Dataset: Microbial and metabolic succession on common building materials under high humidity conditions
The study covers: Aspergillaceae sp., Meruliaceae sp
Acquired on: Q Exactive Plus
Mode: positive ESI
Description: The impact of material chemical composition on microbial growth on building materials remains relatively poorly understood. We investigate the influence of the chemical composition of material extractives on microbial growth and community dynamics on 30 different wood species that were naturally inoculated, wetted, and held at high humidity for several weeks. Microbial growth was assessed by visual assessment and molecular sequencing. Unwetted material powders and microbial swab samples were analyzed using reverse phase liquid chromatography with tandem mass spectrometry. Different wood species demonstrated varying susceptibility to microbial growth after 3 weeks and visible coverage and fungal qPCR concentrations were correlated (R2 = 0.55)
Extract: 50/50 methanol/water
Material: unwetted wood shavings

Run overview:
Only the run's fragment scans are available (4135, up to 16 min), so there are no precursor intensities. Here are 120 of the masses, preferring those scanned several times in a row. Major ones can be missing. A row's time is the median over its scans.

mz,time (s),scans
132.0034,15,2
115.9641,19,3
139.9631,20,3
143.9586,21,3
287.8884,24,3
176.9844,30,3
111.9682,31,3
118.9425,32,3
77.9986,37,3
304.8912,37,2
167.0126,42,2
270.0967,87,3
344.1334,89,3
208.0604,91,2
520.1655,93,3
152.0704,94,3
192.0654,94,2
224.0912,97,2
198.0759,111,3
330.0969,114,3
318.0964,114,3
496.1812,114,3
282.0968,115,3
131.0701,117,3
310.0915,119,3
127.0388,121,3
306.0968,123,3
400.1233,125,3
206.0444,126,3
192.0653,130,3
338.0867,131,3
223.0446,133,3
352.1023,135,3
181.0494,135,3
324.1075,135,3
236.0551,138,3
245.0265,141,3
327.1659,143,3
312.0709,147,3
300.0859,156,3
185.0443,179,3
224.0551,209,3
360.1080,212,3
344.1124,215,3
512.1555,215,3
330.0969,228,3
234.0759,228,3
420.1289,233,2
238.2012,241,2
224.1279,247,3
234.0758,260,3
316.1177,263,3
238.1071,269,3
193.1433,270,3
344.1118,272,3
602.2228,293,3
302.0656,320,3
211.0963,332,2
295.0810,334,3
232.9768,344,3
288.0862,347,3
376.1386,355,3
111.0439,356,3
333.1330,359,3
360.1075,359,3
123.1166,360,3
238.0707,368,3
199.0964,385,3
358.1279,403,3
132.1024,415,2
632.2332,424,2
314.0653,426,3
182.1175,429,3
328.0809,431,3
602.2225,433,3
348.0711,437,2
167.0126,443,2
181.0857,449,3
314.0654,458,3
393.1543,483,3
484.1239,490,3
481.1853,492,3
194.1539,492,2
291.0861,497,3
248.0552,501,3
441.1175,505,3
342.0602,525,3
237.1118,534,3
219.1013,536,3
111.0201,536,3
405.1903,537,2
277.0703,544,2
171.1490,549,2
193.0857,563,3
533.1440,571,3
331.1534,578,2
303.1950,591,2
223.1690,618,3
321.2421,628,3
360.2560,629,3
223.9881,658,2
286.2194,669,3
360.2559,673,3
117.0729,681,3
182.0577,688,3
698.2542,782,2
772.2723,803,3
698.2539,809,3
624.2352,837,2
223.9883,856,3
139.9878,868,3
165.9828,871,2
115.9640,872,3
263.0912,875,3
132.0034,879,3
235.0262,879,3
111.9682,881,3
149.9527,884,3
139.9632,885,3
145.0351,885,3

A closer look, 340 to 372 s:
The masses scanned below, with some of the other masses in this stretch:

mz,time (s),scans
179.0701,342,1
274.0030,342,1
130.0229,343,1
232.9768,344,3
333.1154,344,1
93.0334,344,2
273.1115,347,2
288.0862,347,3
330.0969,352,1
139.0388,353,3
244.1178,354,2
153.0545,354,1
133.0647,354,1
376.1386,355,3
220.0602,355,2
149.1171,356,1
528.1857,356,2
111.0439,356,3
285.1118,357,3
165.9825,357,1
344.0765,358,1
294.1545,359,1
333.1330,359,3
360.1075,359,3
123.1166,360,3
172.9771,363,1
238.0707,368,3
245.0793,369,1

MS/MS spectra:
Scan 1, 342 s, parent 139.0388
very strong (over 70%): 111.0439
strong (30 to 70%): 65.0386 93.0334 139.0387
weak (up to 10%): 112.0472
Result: The ion is C7H7O3+. (p = 1.00).
Peak formulas, by exact mass: m/z 139.0387 C7H7O3+ (precursor); m/z 111.0439 C6H7O2+ loss of CO; m/z 93.0334 C6H5O+ loss of CH2O2; m/z 65.0386 C5H5+ loss of C2H2O3

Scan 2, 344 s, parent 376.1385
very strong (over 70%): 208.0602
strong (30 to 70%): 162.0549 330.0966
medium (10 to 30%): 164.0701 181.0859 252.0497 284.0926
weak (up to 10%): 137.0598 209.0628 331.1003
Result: The ion is C19H22NO7+. (p = 0.97).
Peak formulas, by exact mass: m/z 330.0966 C17H16NO6+ loss of C2H6O; m/z 284.0926 C16H14NO4+ loss of C3H8O3; m/z 252.0497 C11H10NO6+; m/z 208.0602 C10H10NO4+; m/z 181.0859 C10H13O3+; m/z 164.0701 C9H10NO2+; m/z 162.0549 C9H8NO2+; m/z 137.0598 C8H9O2+

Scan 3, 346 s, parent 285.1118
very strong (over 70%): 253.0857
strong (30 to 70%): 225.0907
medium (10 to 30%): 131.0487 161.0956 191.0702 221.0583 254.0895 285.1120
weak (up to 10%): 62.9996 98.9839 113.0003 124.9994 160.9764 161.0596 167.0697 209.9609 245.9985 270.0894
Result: The ion is C17H17O4+. (p = 1.00).
Peak formulas, by exact mass: m/z 285.1120 C17H17O4+ (precursor); m/z 253.0857 C16H13O3+ loss of CH4O; m/z 225.0907 C15H13O2+ loss of C2H4O2; m/z 191.0702 C11H11O3+ loss of C6H6O; m/z 167.0697 C9H11O3+; m/z 161.0956 C11H13O+; m/z 161.0596 C10H9O2+; m/z 131.0487 C9H7O+

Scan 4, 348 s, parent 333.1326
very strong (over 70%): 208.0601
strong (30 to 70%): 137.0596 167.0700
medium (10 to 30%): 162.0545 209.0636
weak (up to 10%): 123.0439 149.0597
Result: Best ion formula, uncertain: C18H21O6+. Much of the strong signal is not assigned to this ion.

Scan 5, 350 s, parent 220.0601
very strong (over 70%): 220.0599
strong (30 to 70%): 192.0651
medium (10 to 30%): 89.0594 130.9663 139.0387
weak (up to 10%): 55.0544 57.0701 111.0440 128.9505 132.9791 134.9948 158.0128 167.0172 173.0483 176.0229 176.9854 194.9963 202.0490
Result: Best ion formula, uncertain: C11H10NO4+. (p = 0.84).
Peak formulas, by exact mass: m/z 220.0599 C11H10NO4+ (precursor); m/z 202.0490 C11H8NO3+ loss of H2O; m/z 192.0651 C10H10NO3+ loss of CO; m/z 139.0387 C7H7O3+ loss of C4H3NO; m/z 111.0440 C6H7O2+
Chance of each structure for C11H9NO4 [M+H]+: 4-hydroxy-8-methoxyquinoline-2-carboxylic acid, COc1cccc2c(O)cc(C(=O)O)nc12 (0.07); 5,8-dihydroxy-2-(methylamino)naphthalene-1,4-dione, CNC1=CC(=O)c2c(O)ccc(O)c2C1=O (0.05); something else (0.88)

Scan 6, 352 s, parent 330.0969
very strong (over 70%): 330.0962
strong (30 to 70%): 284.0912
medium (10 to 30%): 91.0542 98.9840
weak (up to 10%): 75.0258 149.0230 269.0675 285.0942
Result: Likely formula C17H15NO6 ([M+H]+, ion C17H16NO6+). (p = 0.94).
Peak formulas, by exact mass: m/z 330.0962 C17H16NO6+ (precursor); m/z 284.0912 C16H14NO4+ loss of CH2O2; m/z 269.0675 C15H11NO4+•; m/z 149.0230 C8H5O3+; m/z 91.0542 C7H7+

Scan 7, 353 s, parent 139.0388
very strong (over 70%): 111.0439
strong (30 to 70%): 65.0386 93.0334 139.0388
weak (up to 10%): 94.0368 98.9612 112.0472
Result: The ion is C7H7O3+. (p = 1.00).
Peak formulas, by exact mass: m/z 139.0388 C7H7O3+ (precursor); m/z 111.0439 C6H7O2+ loss of CO; m/z 93.0334 C6H5O+ loss of CH2O2; m/z 65.0386 C5H5+ loss of C2H2O3

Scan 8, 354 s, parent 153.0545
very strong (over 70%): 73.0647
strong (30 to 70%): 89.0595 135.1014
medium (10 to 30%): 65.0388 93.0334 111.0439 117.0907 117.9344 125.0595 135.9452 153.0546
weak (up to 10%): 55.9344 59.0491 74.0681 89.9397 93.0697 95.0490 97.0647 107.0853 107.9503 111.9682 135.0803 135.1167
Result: The ion is C8H9O3+.

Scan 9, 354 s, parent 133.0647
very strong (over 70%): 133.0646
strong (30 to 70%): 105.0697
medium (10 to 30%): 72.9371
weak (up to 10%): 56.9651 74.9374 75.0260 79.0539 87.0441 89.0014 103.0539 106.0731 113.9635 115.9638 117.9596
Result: The ion is C9H9O+. (p = 1.00).
Peak formulas, by exact mass: m/z 133.0646 C9H9O+ (precursor); m/z 105.0697 C8H9+ loss of CO; m/z 103.0539 C8H7+ loss of CH2O; m/z 79.0539 C6H7+ loss of C3H2O

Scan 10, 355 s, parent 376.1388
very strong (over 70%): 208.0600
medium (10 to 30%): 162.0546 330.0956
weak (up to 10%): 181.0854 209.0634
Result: The ion is C19H22NO7+. (p = 0.97).
Peak formulas, by exact mass: m/z 330.0956 C17H16NO6+ loss of C2H6O; m/z 208.0600 C10H10NO4+; m/z 181.0854 C10H13O3+; m/z 162.0546 C9H8NO2+

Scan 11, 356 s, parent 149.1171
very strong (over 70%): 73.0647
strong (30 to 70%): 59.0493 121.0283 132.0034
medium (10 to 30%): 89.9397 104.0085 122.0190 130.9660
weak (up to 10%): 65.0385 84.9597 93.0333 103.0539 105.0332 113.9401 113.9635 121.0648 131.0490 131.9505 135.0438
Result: Likely formula C7H16O3 ([M+H]+, ion C7H17O3+). (p = 0.98). Likely class: Organooxygen compounds.
Peak formulas, by exact mass: m/z 73.0647 C4H9O+ loss of C3H8O2; m/z 65.0385 C5H5+; m/z 59.0493 C3H7O+ loss of C4H10O2

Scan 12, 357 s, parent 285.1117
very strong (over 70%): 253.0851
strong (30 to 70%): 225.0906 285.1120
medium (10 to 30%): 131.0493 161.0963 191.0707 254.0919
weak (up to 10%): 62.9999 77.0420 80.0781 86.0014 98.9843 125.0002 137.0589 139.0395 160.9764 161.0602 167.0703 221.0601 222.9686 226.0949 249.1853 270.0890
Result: The ion is C17H17O4+. (p = 1.00).
Peak formulas, by exact mass: m/z 285.1120 C17H17O4+ (precursor); m/z 253.0851 C16H13O3+ loss of CH4O; m/z 225.0906 C15H13O2+ loss of C2H4O2; m/z 221.0601 C15H9O2+; m/z 191.0707 C11H11O3+ loss of C6H6O; m/z 167.0703 C9H11O3+; m/z 161.0963 C11H13O+; m/z 161.0602 C10H9O2+; m/z 139.0395 C7H7O3+; m/z 137.0589 C8H9O2+; m/z 131.0493 C9H7O+

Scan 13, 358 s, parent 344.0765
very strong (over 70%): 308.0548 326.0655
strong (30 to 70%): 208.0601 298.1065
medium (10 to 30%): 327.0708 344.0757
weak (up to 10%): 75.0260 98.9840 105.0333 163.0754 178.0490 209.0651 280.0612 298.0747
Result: Likely formula C17H13NO7 ([M+H]+, ion C17H14NO7+). (p = 0.90).
Peak formulas, by exact mass: m/z 344.0757 C17H14NO7+ (precursor); m/z 326.0655 C17H12NO6+ loss of H2O; m/z 308.0548 C17H10NO5+ loss of 2 H2O; m/z 280.0612 C16H10NO4+ loss of CH2O2 + H2O; m/z 208.0601 C10H10NO4+; m/z 178.0490 C9H8NO3+; m/z 105.0333 C7H5O+

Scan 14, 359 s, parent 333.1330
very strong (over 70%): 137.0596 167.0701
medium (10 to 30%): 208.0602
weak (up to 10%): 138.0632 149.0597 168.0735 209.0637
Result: The ion is C18H21O6+. (p = 1.00).
Peak formulas, by exact mass: m/z 167.0701 C9H11O3+; m/z 149.0597 C9H9O2+; m/z 137.0596 C8H9O2+

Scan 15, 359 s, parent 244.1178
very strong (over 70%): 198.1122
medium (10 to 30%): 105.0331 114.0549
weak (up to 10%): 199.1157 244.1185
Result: Likely formula C11H17NO5 ([M+H]+, ion C11H18NO5+). (p = 0.90).
Peak formulas, by exact mass: m/z 244.1185 C11H18NO5+ (precursor); m/z 198.1122 C10H16NO3+ loss of CH2O2; m/z 114.0549 C5H8NO2+; m/z 105.0331 C7H5O+

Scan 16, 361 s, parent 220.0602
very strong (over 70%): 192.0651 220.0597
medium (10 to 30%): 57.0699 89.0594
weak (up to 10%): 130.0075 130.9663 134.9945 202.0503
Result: Likely formula C11H9NO4 ([M+H]+, ion C11H10NO4+). (p = 0.98). Likely class: Quinolines and derivatives.
Peak formulas, by exact mass: m/z 220.0597 C11H10NO4+ (precursor); m/z 202.0503 C11H8NO3+ loss of H2O; m/z 192.0651 C10H10NO3+ loss of CO
Chance of each structure for C11H9NO4 [M+H]+: 4-hydroxy-8-methoxyquinoline-2-carboxylic acid, COc1cccc2c(O)cc(C(=O)O)nc12 (0.32); COc1cc(C(=O)O)nc2c(O)cccc12 (0.06); 6-Methoxykynurenic acid, COc1ccc2[nH]c(C(=O)O)cc(=O)c2c1 (0.06); 7-Methoxy-4-oxo-1,4-dihydroquinoline-2-carboxylic acid, COc1ccc2c(=O)cc(C(=O)O)[nH]c2c1 (0.03); something else (0.53)

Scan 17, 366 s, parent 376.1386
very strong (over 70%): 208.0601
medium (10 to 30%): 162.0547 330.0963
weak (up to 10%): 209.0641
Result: The ion is C19H22NO7+. (p = 0.97).
Peak formulas, by exact mass: m/z 330.0963 C17H16NO6+ loss of C2H6O; m/z 208.0601 C10H10NO4+; m/z 162.0547 C9H8NO2+

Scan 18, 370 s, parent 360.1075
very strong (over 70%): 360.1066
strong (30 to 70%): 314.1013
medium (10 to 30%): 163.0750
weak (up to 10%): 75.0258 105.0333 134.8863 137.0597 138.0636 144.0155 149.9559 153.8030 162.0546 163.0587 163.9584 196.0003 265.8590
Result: Best ion formula, uncertain: C18H18NO7+. (p = 0.65).
Peak formulas, by exact mass: m/z 360.1066 C18H18NO7+ (precursor); m/z 314.1013 C17H16NO5+ loss of CH2O2; m/z 163.0750 C10H11O2+; m/z 162.0546 C9H8NO2+; m/z 137.0597 C8H9O2+; m/z 105.0333 C7H5O+

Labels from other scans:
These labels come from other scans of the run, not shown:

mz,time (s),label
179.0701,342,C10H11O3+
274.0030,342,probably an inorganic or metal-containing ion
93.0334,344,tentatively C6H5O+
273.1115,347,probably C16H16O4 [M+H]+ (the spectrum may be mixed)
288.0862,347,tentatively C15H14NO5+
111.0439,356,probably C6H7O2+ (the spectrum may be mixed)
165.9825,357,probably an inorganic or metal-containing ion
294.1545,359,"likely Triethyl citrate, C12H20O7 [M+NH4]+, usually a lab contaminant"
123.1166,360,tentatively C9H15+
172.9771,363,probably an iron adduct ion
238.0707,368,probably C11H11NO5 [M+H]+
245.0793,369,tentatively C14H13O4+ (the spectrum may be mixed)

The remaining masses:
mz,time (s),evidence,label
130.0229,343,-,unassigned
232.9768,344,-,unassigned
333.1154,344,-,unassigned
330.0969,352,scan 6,probably C17H15NO6 [M+H]+
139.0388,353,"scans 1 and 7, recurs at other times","C7H7O3+ (perhaps background, or a peak's tail)"
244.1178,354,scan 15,probably C11H17NO5 [M+H]+
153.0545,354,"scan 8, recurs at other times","probably C8H9O3+ (perhaps background, or a peak's tail)"
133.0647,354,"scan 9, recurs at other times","C9H9O+ (perhaps background, or a peak's tail)"
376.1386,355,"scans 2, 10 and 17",C19H22NO7+
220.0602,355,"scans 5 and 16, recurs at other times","probably C11H9NO4 [M+H]+ (perhaps background, or a peak's tail)"
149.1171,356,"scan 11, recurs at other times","probably C7H16O3 [M+H]+ (perhaps background, or a peak's tail)"
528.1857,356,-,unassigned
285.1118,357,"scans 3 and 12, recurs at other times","C17H17O4+ (perhaps background, or a peak's tail)"
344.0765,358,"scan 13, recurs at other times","probably C17H13NO7 [M+H]+ (perhaps background, or a peak's tail)"
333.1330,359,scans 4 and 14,tentatively C18H21O6+ (the spectrum may be mixed)
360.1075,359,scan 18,tentatively C18H18NO7+